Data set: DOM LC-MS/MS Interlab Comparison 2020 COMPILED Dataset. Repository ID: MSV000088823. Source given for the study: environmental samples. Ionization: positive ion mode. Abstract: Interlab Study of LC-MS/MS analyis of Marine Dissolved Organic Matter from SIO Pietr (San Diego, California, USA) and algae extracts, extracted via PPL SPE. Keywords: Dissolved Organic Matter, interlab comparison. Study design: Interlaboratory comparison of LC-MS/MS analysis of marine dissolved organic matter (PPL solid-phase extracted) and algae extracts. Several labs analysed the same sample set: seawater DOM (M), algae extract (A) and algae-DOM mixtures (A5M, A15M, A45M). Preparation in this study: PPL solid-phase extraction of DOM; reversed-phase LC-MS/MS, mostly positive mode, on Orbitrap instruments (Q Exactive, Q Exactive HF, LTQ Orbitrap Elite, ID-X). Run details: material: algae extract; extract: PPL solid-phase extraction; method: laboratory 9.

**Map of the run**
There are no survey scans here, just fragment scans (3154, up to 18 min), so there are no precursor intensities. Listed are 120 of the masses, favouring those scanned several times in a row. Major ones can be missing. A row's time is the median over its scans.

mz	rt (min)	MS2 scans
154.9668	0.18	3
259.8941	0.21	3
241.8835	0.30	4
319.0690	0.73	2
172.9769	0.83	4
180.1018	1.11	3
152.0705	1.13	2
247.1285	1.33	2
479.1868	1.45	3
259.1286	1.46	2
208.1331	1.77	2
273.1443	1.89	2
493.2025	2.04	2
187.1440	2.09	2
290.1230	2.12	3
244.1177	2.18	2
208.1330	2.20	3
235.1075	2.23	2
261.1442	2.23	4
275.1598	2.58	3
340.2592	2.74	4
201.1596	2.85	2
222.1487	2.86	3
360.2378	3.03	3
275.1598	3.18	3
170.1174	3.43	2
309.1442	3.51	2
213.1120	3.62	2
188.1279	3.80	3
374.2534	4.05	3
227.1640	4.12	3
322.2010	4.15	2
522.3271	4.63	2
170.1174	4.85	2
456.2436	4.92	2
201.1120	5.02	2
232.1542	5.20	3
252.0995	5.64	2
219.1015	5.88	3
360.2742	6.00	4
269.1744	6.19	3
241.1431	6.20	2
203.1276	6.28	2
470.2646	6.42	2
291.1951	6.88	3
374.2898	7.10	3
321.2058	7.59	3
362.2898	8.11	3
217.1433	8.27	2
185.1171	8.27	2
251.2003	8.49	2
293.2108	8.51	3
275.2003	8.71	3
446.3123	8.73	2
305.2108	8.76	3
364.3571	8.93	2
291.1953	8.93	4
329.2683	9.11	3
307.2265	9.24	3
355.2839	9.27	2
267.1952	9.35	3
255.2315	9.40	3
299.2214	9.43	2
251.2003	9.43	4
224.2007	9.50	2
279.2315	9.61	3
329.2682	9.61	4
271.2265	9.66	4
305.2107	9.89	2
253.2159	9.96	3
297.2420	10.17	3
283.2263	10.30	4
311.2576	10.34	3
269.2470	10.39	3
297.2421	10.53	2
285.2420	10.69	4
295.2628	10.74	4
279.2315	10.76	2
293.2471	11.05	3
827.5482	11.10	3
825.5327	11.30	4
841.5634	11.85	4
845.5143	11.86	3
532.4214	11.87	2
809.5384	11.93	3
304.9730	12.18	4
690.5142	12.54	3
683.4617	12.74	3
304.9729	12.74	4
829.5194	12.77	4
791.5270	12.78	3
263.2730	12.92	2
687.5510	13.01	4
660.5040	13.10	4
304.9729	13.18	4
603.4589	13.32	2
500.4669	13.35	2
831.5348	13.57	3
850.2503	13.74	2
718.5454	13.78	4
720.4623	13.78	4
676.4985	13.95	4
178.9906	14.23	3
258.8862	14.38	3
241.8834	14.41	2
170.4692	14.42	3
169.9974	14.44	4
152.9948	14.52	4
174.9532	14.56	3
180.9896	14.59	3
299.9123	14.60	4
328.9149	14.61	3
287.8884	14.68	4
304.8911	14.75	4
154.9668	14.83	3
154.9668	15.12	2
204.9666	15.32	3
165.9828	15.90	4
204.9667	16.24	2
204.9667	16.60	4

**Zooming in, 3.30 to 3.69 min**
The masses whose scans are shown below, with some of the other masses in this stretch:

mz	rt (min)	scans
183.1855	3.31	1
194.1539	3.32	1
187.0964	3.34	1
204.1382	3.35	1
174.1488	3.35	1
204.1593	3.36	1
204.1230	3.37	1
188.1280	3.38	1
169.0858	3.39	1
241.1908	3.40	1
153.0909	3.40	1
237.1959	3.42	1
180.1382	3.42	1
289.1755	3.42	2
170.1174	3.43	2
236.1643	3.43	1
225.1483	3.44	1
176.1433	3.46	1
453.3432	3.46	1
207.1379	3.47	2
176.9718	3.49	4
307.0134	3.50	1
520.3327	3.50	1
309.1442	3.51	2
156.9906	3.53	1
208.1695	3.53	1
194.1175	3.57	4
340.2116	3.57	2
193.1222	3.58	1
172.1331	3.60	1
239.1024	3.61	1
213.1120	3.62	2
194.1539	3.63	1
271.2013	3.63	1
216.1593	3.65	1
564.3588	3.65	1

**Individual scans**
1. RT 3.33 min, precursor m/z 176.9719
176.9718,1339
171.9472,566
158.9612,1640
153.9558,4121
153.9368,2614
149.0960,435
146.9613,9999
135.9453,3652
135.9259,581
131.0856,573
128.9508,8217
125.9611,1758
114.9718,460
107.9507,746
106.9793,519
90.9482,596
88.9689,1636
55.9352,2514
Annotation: Likely inorganic or metal-containing ion. Confidence 0.80.

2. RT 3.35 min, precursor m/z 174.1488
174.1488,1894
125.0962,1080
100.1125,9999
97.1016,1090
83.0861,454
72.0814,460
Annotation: Ion C9H20NO2+, likely [M+H]+ of C9H19NO2; structure open. Confidence 0.98.
Peak assignments:
  72.0814 C4H10N+
  83.0861 C6H11+
  97.1016 C7H13+
  100.1125 C6H14N+
  125.0962 C8H13O+
  174.1488 C9H20NO2+ precursor

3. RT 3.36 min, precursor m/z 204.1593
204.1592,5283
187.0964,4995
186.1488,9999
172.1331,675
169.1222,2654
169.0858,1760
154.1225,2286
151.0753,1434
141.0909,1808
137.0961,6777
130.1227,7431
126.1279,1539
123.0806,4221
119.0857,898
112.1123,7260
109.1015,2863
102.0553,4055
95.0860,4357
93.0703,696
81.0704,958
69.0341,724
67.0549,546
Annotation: Ion C10H22NO3+, likely [M+H]+ of C10H21NO3; structure open. Confidence 0.95.
Peak assignments:
  67.0549 C5H7+
  69.0341 C4H5O+
  81.0704 C6H9+
  93.0703 C7H9+
  95.0860 C7H11+
  102.0553 C4H8NO2+
  109.1015 C8H13+
  112.1123 C7H14N+
  119.0857 C9H11+
  123.0806 C8H11O+
  126.1279 C8H16N+
  130.1227 C7H16NO+
  137.0961 C9H13O+
  141.0909 C8H13O2+
  154.1225 C9H16NO+
  169.1222 C10H17O2+
  172.1331 C9H18NO2+
  186.1488 C10H20NO2+
  204.1592 C10H22NO3+ precursor

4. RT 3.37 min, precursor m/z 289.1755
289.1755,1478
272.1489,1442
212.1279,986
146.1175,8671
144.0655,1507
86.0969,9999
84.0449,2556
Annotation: Ion C13H25N2O5+, likely [M+H]+ of C13H24N2O5; structure open. Confidence 1.00.
Chance of each structure for C13H24N2O5 [M+H]+:
  COC(=O)C(N)CCC(=O)NC(CC(C)C)C(=O)OC (in silico) (0.13)
  something else (0.87)
Peak assignments:
  84.0449 C4H6NO+
  86.0969 C5H12N+
  144.0655 C6H10NO3+
  146.1175 C7H16NO2+
  212.1279 C11H18NO3+
  272.1489 C13H22NO5+
  289.1755 C13H25N2O5+ precursor

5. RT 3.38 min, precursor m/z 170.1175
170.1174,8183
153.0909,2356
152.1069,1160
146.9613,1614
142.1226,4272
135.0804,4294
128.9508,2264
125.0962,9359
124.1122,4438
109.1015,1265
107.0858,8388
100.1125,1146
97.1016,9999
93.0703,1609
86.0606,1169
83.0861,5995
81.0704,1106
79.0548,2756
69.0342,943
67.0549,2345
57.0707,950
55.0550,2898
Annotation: Ion formula C9H16NO2+; adduct and structure open. Confidence 1.00.
Peak assignments:
  55.0550 C4H7+
  57.0707 C4H9+
  67.0549 C5H7+
  69.0342 C4H5O+
  79.0548 C6H7+
  81.0704 C6H9+
  83.0861 C6H11+
  86.0606 C4H8NO+
  93.0703 C7H9+
  97.1016 C7H13+
  100.1125 C6H14N+
  107.0858 C8H11+
  109.1015 C8H13+
  124.1122 C8H14N+
  125.0962 C8H13O+
  135.0804 C9H11O+
  142.1226 C8H16NO+
  152.1069 C9H14NO+
  153.0909 C9H13O2+
  170.1174 C9H16NO2+ precursor

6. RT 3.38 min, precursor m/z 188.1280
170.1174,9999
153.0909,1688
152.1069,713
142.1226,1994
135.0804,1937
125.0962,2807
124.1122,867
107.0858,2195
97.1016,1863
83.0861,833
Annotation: [M+H]+ of C9H17NO3; best candidate, uncertain: 9-amino-9-oxononanoic acid, NC(=O)CCCCCCCC(=O)O. Confidence 0.53.
Chance of each structure for C9H17NO3 [M+H]+:
  9-amino-9-oxononanoic acid, NC(=O)CCCCCCCC(=O)O (0.53)
  8-amino-7-oxononanoic acid, CC(N)C(=O)CCCCCC(=O)O (0.07)
  8-amino-2-methyl-8-oxooctanoic acid, CC(CCCCCC(N)=O)C(=O)O (0.05)
  something else (0.35)
Peak assignments:
  83.0861 C6H11+
  97.1016 C7H13+
  107.0858 C8H11+
  124.1122 C8H14N+
  125.0962 C8H13O+
  135.0804 C9H11O+
  142.1226 C8H16NO+
  152.1069 C9H14NO+
  153.0909 C9H13O2+
  170.1174 C9H16NO2+

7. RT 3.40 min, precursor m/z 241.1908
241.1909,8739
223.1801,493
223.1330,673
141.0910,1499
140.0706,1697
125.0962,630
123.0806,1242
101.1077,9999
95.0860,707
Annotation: Ion formula C13H25N2O2+; adduct and structure open. Confidence 0.96.
Peak assignments:
  95.0860 C7H11+
  101.1077 C5H13N2+
  123.0806 C8H11O+
  125.0962 C8H13O+
  140.0706 C7H10NO2+
  141.0910 C8H13O2+
  223.1801 C13H23N2O+
  241.1909 C13H25N2O2+ precursor

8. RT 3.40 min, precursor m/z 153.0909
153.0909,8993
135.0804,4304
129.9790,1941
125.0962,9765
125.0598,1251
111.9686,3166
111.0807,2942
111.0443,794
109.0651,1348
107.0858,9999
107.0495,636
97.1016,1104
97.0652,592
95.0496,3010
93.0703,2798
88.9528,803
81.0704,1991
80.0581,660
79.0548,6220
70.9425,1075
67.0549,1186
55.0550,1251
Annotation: Ion formula C9H13O2+; adduct and structure open. Possibly formed in the source. Confidence 1.00.
Peak assignments:
  55.0550 C4H7+
  67.0549 C5H7+
  79.0548 C6H7+
  81.0704 C6H9+
  93.0703 C7H9+
  95.0496 C6H7O+
  97.0652 C6H9O+
  97.1016 C7H13+
  107.0495 C7H7O+
  107.0858 C8H11+
  109.0651 C7H9O+
  111.0443 C6H7O2+
  111.0807 C7H11O+
  125.0598 C7H9O2+
  125.0962 C8H13O+
  135.0804 C9H11O+
  153.0909 C9H13O2+ precursor

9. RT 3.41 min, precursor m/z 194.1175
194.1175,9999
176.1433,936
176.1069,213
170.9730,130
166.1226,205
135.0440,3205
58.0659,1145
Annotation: Ion C11H16NO2+, likely [M]+ of C11H16NO2; structure open. Confidence 0.85.
Chance of each structure for C11H16NO2 [M]+:
  (4-carboxyphenyl)methyl-trimethylazanium, C[N+](C)(C)Cc1ccc(C(=O)O)cc1 (0.51)
  (3-carboxyphenyl)methyl-trimethylazanium, C[N+](C)(C)Cc1cccc(C(=O)O)c1 (0.06)
  something else (0.43)
Peak assignments:
  58.0659 C3H8N+
  135.0440 C8H7O2+
  166.1226 C10H16NO+
  176.1069 C11H14NO+
  194.1175 C11H16NO2+ precursor

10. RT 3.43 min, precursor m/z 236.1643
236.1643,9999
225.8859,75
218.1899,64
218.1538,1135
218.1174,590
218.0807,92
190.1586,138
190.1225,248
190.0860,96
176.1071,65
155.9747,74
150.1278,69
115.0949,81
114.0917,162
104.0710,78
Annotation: Ion formula C14H22NO2+; adduct and structure open. Confidence 1.00.
Peak assignments:
  104.0710 C4H10NO2+
  114.0917 C6H12NO+
  150.1278 C10H16N+
  176.1071 C11H14NO+
  190.1225 C12H16NO+
  190.1586 C13H20N+
  218.1538 C14H20NO+
  236.1643 C14H22NO2+ precursor

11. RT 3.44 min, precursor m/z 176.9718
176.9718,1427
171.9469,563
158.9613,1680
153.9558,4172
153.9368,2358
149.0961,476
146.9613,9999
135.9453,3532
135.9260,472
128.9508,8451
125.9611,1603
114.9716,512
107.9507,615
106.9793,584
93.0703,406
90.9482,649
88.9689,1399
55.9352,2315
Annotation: Likely inorganic or metal-containing ion. Confidence 0.80.

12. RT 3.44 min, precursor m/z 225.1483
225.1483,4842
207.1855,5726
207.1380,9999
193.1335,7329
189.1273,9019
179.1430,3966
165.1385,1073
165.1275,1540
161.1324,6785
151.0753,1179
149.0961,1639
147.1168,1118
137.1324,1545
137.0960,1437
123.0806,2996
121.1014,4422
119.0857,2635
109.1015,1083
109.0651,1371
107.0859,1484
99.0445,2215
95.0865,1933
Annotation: Ion C13H21O3+, likely [M+H]+ of C13H20O3; structure open. Confidence 0.96.
Peak assignments:
  95.0865 C7H11+
  99.0445 C5H7O2+
  107.0859 C8H11+
  109.0651 C7H9O+
  109.1015 C8H13+
  119.0857 C9H11+
  121.1014 C9H13+
  123.0806 C8H11O+
  137.0960 C9H13O+
  137.1324 C10H17+
  147.1168 C11H15+
  149.0961 C10H13O+
  151.0753 C9H11O2+
  161.1324 C12H17+
  165.1275 C11H17O+
  179.1430 C12H19O+
  189.1273 C13H17O+
  207.1380 C13H19O2+
  225.1483 C13H21O3+ precursor

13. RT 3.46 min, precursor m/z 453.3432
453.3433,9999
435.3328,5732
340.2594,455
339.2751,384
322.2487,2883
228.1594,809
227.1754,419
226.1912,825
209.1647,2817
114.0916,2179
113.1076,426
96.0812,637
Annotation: Ion formula C24H45N4O4+; adduct and structure open. Confidence 0.99. Likely class: Lactams.
Peak assignments:
  96.0812 C6H10N+
  113.1076 C6H13N2+
  114.0916 C6H12NO+
  209.1647 C12H21N2O+
  226.1912 C12H24N3O+
  227.1754 C12H23N2O2+
  228.1594 C12H22NO3+
  322.2487 C18H32N3O2+
  339.2751 C18H35N4O2+
  340.2594 C18H34N3O3+
  435.3328 C24H43N4O3+
  453.3433 C24H45N4O4+ precursor

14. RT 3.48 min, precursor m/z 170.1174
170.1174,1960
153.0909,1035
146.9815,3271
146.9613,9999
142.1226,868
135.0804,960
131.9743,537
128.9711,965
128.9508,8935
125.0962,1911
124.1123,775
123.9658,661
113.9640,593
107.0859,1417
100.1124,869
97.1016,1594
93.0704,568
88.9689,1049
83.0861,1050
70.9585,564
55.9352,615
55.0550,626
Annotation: Elutes with scan 6, and the two masses fit one molecule, C9H17NO3, as [M+H]+ there and [M+H-H2O]+ here. The ion is then C9H16NO2+.

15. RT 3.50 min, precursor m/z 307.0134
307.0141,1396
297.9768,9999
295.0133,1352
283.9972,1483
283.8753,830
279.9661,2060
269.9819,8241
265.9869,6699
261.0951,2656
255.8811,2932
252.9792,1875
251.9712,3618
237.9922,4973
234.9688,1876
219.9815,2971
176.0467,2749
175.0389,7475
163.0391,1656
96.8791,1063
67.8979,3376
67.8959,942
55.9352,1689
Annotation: Likely inorganic or metal-containing ion. Confidence 0.80.

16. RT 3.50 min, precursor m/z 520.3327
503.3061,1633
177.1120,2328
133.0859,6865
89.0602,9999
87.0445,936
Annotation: C22H46O12, seen as [M+NH4]+. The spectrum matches undecaethylene glycol, OCCOCCOCCOCCOCCOCCOCCOCCOCCOCCOCCO (MSI level 2).
Peak assignments:
  87.0445 C4H7O2+
  89.0602 C4H9O2+ (*CCOCCO)
  133.0859 C6H13O3+ (*CCOCCOCCO)
  177.1120 C8H17O4+ (*CCOCCOCCOCCO)
  503.3061 C22H47O12+

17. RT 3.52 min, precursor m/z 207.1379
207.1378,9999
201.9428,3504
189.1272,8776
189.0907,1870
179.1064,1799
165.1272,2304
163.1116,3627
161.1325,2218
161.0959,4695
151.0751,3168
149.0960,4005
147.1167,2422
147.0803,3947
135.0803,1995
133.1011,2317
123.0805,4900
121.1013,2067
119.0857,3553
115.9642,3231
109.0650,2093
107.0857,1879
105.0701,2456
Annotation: Ion formula C13H19O2+; adduct and structure open. Confidence 1.00.
Peak assignments:
  105.0701 C8H9+
  107.0857 C8H11+
  109.0650 C7H9O+
  119.0857 C9H11+
  121.1013 C9H13+
  123.0805 C8H11O+
  133.1011 C10H13+
  135.0803 C9H11O+
  147.0803 C10H11O+
  147.1167 C11H15+
  149.0960 C10H13O+
  151.0751 C9H11O2+
  161.0959 C11H13O+
  161.1325 C12H17+
  163.1116 C11H15O+
  165.1272 C11H17O+
  179.1064 C11H15O2+
  189.1272 C13H17O+
  207.1378 C13H19O2+ precursor

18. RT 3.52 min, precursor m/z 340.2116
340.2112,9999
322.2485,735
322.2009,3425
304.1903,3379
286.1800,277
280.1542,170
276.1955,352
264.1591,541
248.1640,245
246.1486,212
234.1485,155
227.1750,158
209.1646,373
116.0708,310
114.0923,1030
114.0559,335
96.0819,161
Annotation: Ion C18H30NO5+, likely [M+H]+ of C18H29NO5; structure open. Confidence 0.94.
Peak assignments:
  96.0819 C6H10N+
  114.0559 C5H8NO2+
  114.0923 C6H12NO+
  116.0708 C5H10NO2+
  234.1485 C14H20NO2+
  246.1486 C15H20NO2+
  248.1640 C15H22NO2+
  264.1591 C15H22NO3+
  276.1955 C17H26NO2+
  280.1542 C15H22NO4+
  286.1800 C18H24NO2+
  304.1903 C18H26NO3+
  322.2009 C18H28NO4+
  340.2112 C18H30NO5+ precursor

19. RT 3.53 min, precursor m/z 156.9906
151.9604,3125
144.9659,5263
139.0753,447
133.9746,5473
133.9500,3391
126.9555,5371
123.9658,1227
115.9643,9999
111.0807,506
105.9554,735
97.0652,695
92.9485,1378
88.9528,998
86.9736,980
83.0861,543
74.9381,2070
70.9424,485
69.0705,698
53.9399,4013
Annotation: Likely inorganic or metal-containing ion. Confidence 0.80.

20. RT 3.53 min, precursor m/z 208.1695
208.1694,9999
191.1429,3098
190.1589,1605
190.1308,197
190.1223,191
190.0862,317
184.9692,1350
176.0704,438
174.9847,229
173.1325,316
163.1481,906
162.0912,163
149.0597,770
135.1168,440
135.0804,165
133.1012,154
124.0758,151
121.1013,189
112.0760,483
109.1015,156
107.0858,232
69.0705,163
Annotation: Tentative composition C13H22NO+. Confidence 0.78.
Peak assignments:
  69.0705 C5H9+
  107.0858 C8H11+
  109.1015 C8H13+
  112.0760 C6H10NO+
  121.1013 C9H13+
  124.0758 C7H10NO+
  133.1012 C10H13+
  135.0804 C9H11O+
  135.1168 C10H15+
  163.1481 C12H19+
  173.1325 C13H17+
  190.1589 C13H20N+
  191.1429 C13H19O+
  208.1694 C13H22NO+ precursor

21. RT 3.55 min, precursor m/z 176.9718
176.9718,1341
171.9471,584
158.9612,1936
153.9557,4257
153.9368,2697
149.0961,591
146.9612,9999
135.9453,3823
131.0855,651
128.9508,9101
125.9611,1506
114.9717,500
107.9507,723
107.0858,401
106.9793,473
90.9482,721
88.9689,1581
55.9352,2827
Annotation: Likely inorganic or metal-containing ion. Confidence 0.80.

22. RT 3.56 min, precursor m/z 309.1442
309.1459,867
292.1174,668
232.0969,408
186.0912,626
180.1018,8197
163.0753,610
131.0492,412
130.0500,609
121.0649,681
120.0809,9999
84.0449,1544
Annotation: Ion C15H21N2O5+, likely [M+H]+ of C15H20N2O5; structure open. Confidence 1.00.
Chance of each structure for C15H20N2O5 [M+H]+:
  COC(=O)C(Cc1ccccc1)NC(=O)CCC(N)C(=O)O (in silico) (0.23)
  something else (0.77)
Peak assignments:
  84.0449 C4H6NO+
  120.0809 C8H10N+
  121.0649 C8H9O+
  130.0500 C5H8NO3+
  131.0492 C9H7O+
  163.0753 C10H11O2+
  180.1018 C10H14NO2+
  186.0912 C12H12NO+
  232.0969 C13H14NO3+
  309.1459 C15H21N2O5+ precursor

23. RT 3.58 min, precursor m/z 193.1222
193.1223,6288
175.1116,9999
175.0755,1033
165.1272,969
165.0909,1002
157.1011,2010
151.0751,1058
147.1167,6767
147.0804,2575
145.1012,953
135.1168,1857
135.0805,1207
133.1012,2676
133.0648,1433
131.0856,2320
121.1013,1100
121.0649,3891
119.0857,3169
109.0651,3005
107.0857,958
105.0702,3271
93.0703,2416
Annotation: Ion formula C12H17O2+; adduct and structure open. Confidence 1.00.
Peak assignments:
  93.0703 C7H9+
  105.0702 C8H9+
  107.0857 C8H11+
  109.0651 C7H9O+
  119.0857 C9H11+
  121.0649 C8H9O+
  121.1013 C9H13+
  131.0856 C10H11+
  133.0648 C9H9O+
  133.1012 C10H13+
  135.0805 C9H11O+
  135.1168 C10H15+
  145.1012 C11H13+
  147.0804 C10H11O+
  147.1167 C11H15+
  151.0751 C9H11O2+
  157.1011 C12H13+
  165.0909 C10H13O2+
  165.1272 C11H17O+
  175.1116 C12H15O+
  193.1223 C12H17O2+ precursor

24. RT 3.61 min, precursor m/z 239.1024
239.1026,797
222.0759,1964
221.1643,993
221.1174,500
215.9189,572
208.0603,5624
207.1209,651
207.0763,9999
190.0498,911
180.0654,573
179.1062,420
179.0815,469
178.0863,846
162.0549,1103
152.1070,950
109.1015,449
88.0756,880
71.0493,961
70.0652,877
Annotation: Ion formula C11H15N2O4+; adduct and structure open. Confidence 1.00.
Peak assignments:
  70.0652 C4H8N+
  71.0493 C4H7O+
  88.0756 C4H10NO+
  109.1015 C8H13+
  152.1070 C9H14NO+
  162.0549 C9H8NO2+
  178.0863 C10H12NO2+
  179.0815 C9H11N2O2+
  180.0654 C9H10NO3+
  190.0498 C10H8NO3+
  207.0763 C10H11N2O3+
  208.0603 C10H10NO4+
  222.0759 C11H12NO4+
  239.1026 C11H15N2O4+ precursor

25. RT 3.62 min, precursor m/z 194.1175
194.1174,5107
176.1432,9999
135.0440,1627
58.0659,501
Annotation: Tentative composition C11H16NO2+. Much of the strong signal is not assigned to this ion.

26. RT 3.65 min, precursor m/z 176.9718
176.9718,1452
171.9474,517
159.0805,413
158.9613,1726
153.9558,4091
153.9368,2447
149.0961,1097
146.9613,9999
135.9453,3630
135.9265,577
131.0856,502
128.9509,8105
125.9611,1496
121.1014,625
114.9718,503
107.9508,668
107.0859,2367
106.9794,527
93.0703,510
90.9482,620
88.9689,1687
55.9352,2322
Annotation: Likely inorganic or metal-containing ion. Confidence 0.80.

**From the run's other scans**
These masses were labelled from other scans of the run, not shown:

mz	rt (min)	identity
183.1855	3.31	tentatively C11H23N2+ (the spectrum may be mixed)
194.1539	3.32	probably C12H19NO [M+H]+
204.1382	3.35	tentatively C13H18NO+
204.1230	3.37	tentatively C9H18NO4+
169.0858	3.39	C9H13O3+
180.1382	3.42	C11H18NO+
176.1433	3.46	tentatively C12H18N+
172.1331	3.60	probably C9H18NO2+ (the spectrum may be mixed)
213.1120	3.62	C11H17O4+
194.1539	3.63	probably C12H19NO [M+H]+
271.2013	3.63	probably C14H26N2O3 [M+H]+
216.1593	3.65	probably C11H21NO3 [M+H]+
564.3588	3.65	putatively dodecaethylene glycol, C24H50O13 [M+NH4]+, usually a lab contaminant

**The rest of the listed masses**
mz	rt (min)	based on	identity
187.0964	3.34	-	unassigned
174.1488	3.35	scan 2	probably C9H19NO2 [M+H]+
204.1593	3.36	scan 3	probably C10H21NO3 [M+H]+
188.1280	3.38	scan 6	tentatively 9-amino-9-oxononanoic acid, C9H17NO3 [M+H]+
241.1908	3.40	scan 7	C13H25N2O2+
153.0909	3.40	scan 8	C9H13O2+
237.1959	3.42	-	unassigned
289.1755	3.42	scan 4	probably C13H24N2O5 [M+H]+
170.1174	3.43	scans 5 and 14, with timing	probably [M+H-H2O]+ of the molecule that gives 188.1280 (tentatively 9-amino-9-oxononanoic acid)
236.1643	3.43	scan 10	C14H22NO2+
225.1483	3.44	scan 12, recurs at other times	probably C13H20O3 [M+H]+ (perhaps background, or a peak's tail)
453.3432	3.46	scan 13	C24H45N4O4+
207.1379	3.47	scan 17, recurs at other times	C13H19O2+ (perhaps background, or a peak's tail)
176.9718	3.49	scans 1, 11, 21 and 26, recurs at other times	probably an inorganic or metal-containing ion (perhaps background, or a peak's tail)
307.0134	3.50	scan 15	probably an inorganic or metal-containing ion
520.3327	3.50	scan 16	putatively undecaethylene glycol, C22H46O12 [M+NH4]+, usually a lab contaminant
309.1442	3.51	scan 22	probably C15H20N2O5 [M+H]+
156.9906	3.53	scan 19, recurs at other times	probably an inorganic or metal-containing ion (perhaps background, or a peak's tail)
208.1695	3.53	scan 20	tentatively C13H22NO+
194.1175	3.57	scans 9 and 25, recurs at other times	probably C11H16NO2 [M]+ (perhaps background, or a peak's tail)
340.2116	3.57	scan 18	probably C18H29NO5 [M+H]+
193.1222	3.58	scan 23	C12H17O2+
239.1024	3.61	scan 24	C11H15N2O4+

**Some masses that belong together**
- At 3.38 min, 2 masses probably come from one molecule, tentatively 9-amino-9-oxononanoic acid (C9H17NO3): 188.1280 [M+H]+ and 170.1174 [M+H-H2O]+.